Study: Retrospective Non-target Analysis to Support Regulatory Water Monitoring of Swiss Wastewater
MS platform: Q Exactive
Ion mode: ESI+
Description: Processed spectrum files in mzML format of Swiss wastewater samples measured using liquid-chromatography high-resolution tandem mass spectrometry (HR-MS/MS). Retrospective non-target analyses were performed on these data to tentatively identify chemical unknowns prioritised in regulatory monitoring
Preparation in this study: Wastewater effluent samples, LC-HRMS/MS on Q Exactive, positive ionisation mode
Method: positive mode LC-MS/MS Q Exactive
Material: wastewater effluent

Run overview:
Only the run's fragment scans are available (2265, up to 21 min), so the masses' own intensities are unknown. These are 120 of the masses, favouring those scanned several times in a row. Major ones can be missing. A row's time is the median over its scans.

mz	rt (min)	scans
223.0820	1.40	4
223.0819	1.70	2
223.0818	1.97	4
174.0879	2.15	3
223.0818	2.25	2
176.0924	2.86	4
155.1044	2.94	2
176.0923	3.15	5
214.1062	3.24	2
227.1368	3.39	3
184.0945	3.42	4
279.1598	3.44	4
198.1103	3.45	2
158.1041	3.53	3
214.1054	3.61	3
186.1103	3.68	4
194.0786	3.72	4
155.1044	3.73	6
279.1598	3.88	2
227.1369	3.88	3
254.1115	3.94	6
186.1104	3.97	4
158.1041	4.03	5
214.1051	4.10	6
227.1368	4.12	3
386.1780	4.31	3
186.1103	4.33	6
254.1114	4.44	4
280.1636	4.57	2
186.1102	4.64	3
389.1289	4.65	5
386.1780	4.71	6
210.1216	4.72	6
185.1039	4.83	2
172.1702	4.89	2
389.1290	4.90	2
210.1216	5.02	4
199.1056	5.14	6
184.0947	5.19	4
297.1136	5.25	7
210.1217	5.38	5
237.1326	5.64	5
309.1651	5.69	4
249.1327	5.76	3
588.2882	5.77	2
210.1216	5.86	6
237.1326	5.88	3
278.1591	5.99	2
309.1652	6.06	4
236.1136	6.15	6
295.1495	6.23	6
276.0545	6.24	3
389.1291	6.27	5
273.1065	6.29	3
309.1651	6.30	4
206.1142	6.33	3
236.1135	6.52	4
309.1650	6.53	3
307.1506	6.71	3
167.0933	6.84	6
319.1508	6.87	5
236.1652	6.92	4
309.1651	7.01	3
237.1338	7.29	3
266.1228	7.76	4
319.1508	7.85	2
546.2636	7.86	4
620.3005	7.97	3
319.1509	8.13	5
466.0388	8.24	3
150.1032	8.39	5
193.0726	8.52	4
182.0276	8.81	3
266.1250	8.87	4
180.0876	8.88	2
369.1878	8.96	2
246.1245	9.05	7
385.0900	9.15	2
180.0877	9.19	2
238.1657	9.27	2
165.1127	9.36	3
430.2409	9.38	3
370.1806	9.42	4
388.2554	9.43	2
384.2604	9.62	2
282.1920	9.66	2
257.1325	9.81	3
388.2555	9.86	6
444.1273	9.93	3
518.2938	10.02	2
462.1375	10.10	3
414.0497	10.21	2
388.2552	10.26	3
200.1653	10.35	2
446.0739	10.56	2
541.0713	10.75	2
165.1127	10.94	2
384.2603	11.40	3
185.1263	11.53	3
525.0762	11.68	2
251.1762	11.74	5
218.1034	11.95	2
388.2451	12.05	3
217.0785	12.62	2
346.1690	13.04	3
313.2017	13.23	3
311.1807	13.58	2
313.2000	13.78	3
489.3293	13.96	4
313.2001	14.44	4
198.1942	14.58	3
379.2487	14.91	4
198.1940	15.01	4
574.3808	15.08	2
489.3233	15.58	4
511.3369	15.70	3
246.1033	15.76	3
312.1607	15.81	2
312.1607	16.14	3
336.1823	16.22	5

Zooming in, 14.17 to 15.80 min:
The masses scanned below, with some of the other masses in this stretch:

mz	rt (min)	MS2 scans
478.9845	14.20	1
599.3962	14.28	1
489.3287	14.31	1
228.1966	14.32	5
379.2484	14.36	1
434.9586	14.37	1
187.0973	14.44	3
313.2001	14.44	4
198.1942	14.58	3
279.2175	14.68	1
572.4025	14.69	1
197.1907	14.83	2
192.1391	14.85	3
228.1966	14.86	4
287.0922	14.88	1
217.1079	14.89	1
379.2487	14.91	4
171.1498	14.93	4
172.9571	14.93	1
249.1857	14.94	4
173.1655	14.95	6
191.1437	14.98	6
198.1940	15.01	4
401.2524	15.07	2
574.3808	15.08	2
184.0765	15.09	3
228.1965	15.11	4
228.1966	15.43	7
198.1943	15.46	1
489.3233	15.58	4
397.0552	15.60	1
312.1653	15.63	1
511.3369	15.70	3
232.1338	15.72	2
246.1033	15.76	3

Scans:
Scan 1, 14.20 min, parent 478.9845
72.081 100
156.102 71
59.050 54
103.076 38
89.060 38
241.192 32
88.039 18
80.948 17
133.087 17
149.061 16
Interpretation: Fragments with one fitting formula: 156.102 C8H14NO2+, 133.087 C6H13O3+, 103.076 C5H11O2+, 89.060 C4H9O2+, 88.039 C3H6NO2+, 72.081 C4H10N+, 59.050 C3H7O+. Formula: undetermined. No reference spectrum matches.

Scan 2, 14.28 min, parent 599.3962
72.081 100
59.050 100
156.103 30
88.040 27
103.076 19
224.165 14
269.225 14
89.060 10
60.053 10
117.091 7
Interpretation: Fragments with one fitting formula: 156.103 C8H14NO2+, 117.091 C6H13O2+, 103.076 C5H11O2+, 89.060 C4H9O2+, 88.040 C3H6NO2+, 72.081 C4H10N+, 59.050 C3H7O+. Formula: undetermined. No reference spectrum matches.

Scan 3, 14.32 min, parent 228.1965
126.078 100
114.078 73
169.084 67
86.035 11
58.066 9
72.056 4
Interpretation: Ion formula C13H26NO2+; adduct and structure open. A better scan would help confirm this. Some main peaks are unassigned, so the spectrum may be mixed.

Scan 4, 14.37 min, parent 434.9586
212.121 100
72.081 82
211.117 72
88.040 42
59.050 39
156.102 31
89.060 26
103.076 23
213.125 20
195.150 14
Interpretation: Fragments with one fitting formula: 156.102 C8H14NO2+, 103.076 C5H11O2+, 89.060 C4H9O2+, 88.040 C3H6NO2+, 72.081 C4H10N+, 59.050 C3H7O+. Formula: undetermined. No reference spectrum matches.

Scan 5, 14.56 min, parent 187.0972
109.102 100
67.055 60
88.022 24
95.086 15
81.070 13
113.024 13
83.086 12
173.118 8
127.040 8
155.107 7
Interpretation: Ion formula C9H15O4+; adduct and structure open. (p = 1.00).
Peak assignments: 67.055 C5H7+ (loss of C4H8O4) | 81.070 C6H9+ (loss of C3H6O4) | 83.086 C6H11+ (loss of C3H4O4) | 95.086 C7H11+ (loss of C2H4O4) | 109.102 C8H13+ (loss of CH2O4) | 113.024 C5H5O3+ (loss of C4H10O) | 127.040 C6H7O3+ (loss of C3H8O)

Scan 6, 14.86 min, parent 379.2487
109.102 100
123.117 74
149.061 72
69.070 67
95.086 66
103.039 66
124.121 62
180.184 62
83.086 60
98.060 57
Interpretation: Ion formula probably C22H35O5+. This spectrum alone may not be enough to confirm it. (p = 0.54).
Peak assignments: 69.070 C5H9+ | 83.086 C6H11+ | 95.086 C7H11+ | 103.039 C4H7O3+ | 109.102 C8H13+ | 123.117 C9H15+ | 149.061 C9H9O2+

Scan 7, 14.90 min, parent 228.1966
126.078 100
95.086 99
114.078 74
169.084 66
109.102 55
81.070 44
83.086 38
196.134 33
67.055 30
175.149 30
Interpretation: Ion formula C13H26NO2+; adduct and structure open. A better scan would help confirm this. (p = 0.98).
Peak assignments: 67.055 C5H7+ (loss of C8H19NO2) | 81.070 C6H9+ (loss of C7H17NO2) | 83.086 C6H11+ (loss of C7H15NO2) | 95.086 C7H11+ (loss of C6H15NO2) | 109.102 C8H13+ (loss of C5H13NO2) | 175.149 C13H19+ (loss of 2 H2O + NH3)

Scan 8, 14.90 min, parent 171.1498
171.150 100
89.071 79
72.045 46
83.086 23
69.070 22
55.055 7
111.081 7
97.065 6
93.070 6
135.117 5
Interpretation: [M+H]+ of C9H18N2O; best candidate, uncertain: 3-Cyclohexyl-1,1-dimethylurea, CN(C)C(=O)NC1CCCCC1. (p = 0.60).
Ranked candidates for C9H18N2O [M+H]+: 3-Cyclohexyl-1,1-dimethylurea, CN(C)C(=O)NC1CCCCC1 0.60 | something else 0.40
Peak assignments: 55.055 C4H7+ (loss of C5H12N2O) | 69.070 C5H9+ (loss of C4H10N2O) | 72.045 C3H6NO+ (loss of C6H13N) | 83.086 C6H11+ (loss of C3H8N2O) | 89.071 C3H9N2O+ (loss of C6H10) | 93.070 C7H9+ | 97.065 C6H9O+ (loss of C3H10N2) | 111.081 C7H11O+ (loss of C2H8N2) | 171.150 precursor

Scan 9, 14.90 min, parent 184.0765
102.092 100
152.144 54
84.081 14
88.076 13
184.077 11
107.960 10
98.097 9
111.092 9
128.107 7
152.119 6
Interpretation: Fragments with one fitting formula: 111.092 C6H11N2+, 88.076 C4H10NO+. Formula: undetermined. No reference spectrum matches.

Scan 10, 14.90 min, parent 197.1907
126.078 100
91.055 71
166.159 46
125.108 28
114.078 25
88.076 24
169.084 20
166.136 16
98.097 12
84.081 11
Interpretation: Fragments with one fitting formula: 166.159 C11H20N+, 125.108 C7H13N2+. Formula: undetermined. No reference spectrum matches.

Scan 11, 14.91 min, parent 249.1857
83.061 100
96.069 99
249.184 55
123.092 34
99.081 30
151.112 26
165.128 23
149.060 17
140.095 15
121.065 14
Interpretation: Ion C16H25O2+, likely [M+H]+ of C16H24O2; structure open.

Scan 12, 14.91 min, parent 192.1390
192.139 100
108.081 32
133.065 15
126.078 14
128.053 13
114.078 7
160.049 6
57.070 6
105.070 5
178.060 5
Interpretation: Ion C12H18NO+, likely [M+H]+ of C12H17NO; structure open. (p = 0.85).
Peak assignments: 57.070 C4H9+ (loss of C8H9NO) | 105.070 C8H9+ (loss of C4H9NO) | 108.081 C7H10N+ (loss of C5H8O) | 133.065 C9H9O+ (loss of C3H9N) | 192.139 precursor

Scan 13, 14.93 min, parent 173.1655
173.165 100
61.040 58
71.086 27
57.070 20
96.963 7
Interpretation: Ion C9H21N2O+, likely [M+H]+ of C9H20N2O; structure open. (p = 0.88).
Peak assignments: 57.070 C4H9+ (loss of C5H12N2O) | 71.086 C5H11+ (loss of C4H10N2O) | 173.165 precursor

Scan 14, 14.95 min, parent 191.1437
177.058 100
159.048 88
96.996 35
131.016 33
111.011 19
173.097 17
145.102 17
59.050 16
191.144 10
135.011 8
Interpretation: Ion formula probably C13H19O+. Some main peaks are unassigned, so the spectrum may be mixed.

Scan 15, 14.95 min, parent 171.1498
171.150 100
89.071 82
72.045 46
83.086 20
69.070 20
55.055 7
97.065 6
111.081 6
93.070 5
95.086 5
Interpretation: [M+H]+ of C9H18N2O; best candidate, uncertain: 3-Cyclohexyl-1,1-dimethylurea, CN(C)C(=O)NC1CCCCC1. (p = 0.59).
Ranked candidates for C9H18N2O [M+H]+: 3-Cyclohexyl-1,1-dimethylurea, CN(C)C(=O)NC1CCCCC1 0.59 | something else 0.41
Peak assignments: 55.055 C4H7+ (loss of C5H12N2O) | 69.070 C5H9+ (loss of C4H10N2O) | 72.045 C3H6NO+ (loss of C6H13N) | 83.086 C6H11+ (loss of C3H8N2O) | 89.071 C3H9N2O+ (loss of C6H10) | 93.070 C7H9+ | 95.086 C7H11+ (loss of C2H8N2O) | 97.065 C6H9O+ (loss of C3H10N2) | 111.081 C7H11O+ (loss of C2H8N2) | 171.150 precursor

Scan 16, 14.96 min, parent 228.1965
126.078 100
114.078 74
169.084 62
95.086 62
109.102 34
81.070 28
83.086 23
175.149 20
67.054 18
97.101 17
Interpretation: Ion formula C13H26NO2+; adduct and structure open. A better scan would help confirm this.

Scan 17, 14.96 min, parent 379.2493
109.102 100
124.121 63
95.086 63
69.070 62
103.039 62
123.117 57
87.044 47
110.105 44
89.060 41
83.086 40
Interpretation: Fragments with one fitting formula: 123.117 C9H15+, 109.102 C8H13+, 103.039 C4H7O3+, 95.086 C7H11+, 89.060 C4H9O2+, 87.044 C4H7O2+, 83.086 C6H11+, 69.070 C5H9+. Formula: undetermined. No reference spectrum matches.

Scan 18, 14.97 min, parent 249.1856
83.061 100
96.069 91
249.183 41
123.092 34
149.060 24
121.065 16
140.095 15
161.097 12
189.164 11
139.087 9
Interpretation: Ion formula C16H25O2+; adduct and structure open. A better scan would help confirm this.

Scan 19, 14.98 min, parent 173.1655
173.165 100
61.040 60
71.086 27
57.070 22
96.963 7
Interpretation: Ion C9H21N2O+, likely [M+H]+ of C9H20N2O; structure open. (p = 0.87).
Peak assignments: 57.070 C4H9+ (loss of C5H12N2O) | 71.086 C5H11+ (loss of C4H10N2O) | 173.165 precursor

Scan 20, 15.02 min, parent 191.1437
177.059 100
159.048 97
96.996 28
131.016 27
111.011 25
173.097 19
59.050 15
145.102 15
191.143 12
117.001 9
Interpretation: Ion formula probably C13H19O+. Some main peaks are unassigned, so the spectrum may be mixed.

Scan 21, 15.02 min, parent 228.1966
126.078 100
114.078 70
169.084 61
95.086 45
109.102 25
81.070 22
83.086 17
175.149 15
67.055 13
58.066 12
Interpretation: Ion formula C13H26NO2+; adduct and structure open. A better scan would help confirm this. Some main peaks are unassigned, so the spectrum may be mixed.

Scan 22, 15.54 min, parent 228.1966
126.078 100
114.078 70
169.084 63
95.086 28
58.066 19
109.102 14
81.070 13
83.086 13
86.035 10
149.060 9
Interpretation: Ion formula C13H26NO2+; adduct and structure open. A better scan would help confirm this. Some main peaks are unassigned, so the spectrum may be mixed.

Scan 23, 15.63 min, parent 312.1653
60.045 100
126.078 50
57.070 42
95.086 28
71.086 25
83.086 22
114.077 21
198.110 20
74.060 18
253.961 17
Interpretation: Fragments with one fitting formula: 95.086 C7H11+, 83.086 C6H11+, 71.086 C5H11+, 60.045 C2H6NO+, 57.070 C4H9+. Formula: undetermined. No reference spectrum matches.

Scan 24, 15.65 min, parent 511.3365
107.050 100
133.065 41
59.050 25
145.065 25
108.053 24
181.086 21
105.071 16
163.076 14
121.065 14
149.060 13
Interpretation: Fragments with one fitting formula: 121.065 C8H9O+, 107.050 C7H7O+, 59.050 C3H7O+. Formula: undetermined. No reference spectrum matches.

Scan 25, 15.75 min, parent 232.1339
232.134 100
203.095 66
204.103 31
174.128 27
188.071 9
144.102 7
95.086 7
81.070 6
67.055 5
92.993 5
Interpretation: Ion C14H18NO2+, likely [M+H]+ of C14H17NO2; structure open. (p = 0.96).
Ranked candidates: 7-Diethylamino-4-methylcoumarin, CCN(CC)c1ccc2c(C)cc(=O)oc2c1 as [M+H]+ 0.30 | CCCN1CCOC2c3cc(O)ccc3OCC21 as [M+H-H2O]+ 0.05 | something else 0.65
Peak assignments: 67.055 C5H7+ (loss of C9H11NO2) | 81.070 C6H9+ (loss of C8H9NO2) | 95.086 C7H11+ (loss of C7H7NO2) | 144.102 C7H14NO2+ (loss of C7H4) | 174.128 C12H16N+ (loss of C2H2O2) | 188.071 C11H10NO2+ (loss of C3H8) | 203.095 C12H13NO2+• | 204.103 C12H14NO2+ (loss of C2H4) | 232.134 precursor

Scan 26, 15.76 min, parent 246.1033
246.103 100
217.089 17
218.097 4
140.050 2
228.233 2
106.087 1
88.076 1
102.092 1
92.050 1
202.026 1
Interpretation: Ion C16H12N3+, likely [M+H]+ of C16H11N3; structure open.

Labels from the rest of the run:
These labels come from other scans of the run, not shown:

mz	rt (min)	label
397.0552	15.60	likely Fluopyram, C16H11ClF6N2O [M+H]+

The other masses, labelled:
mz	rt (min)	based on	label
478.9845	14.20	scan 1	unknown
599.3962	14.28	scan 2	unknown
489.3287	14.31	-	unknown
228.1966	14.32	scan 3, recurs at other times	probably C13H26NO2+ (the spectrum may be mixed) (perhaps background, or a peak's tail)
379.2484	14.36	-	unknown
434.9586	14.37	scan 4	unknown
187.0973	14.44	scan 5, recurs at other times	C9H15O4+ (perhaps background, or a peak's tail)
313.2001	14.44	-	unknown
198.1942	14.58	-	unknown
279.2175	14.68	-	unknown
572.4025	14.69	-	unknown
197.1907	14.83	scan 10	unknown
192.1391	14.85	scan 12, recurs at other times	probably C12H17NO [M+H]+ (perhaps background, or a peak's tail)
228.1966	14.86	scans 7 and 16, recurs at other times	probably C13H26NO2+ (perhaps background, or a peak's tail)
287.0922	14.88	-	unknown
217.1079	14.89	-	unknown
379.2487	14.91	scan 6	tentatively C22H35O5+
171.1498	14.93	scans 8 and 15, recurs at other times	tentatively 3-Cyclohexyl-1,1-dimethylurea, C9H18N2O [M+H]+ (perhaps background, or a peak's tail)
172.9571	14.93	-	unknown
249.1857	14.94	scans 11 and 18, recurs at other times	probably C16H24O2 [M+H]+ (perhaps background, or a peak's tail)
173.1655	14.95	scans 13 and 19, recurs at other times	probably C9H20N2O [M+H]+ (perhaps background, or a peak's tail)
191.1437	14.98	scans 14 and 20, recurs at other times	tentatively C13H19O+ (the spectrum may be mixed) (perhaps background, or a peak's tail)
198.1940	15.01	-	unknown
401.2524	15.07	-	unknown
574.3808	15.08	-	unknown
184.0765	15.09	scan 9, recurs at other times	unknown (perhaps background, or a peak's tail)
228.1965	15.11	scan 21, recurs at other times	probably C13H26NO2+ (the spectrum may be mixed) (perhaps background, or a peak's tail)
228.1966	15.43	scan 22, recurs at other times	probably C13H26NO2+ (the spectrum may be mixed) (perhaps background, or a peak's tail)
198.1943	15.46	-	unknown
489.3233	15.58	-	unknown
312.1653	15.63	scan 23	unknown
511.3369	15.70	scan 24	unknown
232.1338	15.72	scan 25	probably C14H17NO2 [M+H]+
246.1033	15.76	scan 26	probably C16H11N3 [M+H]+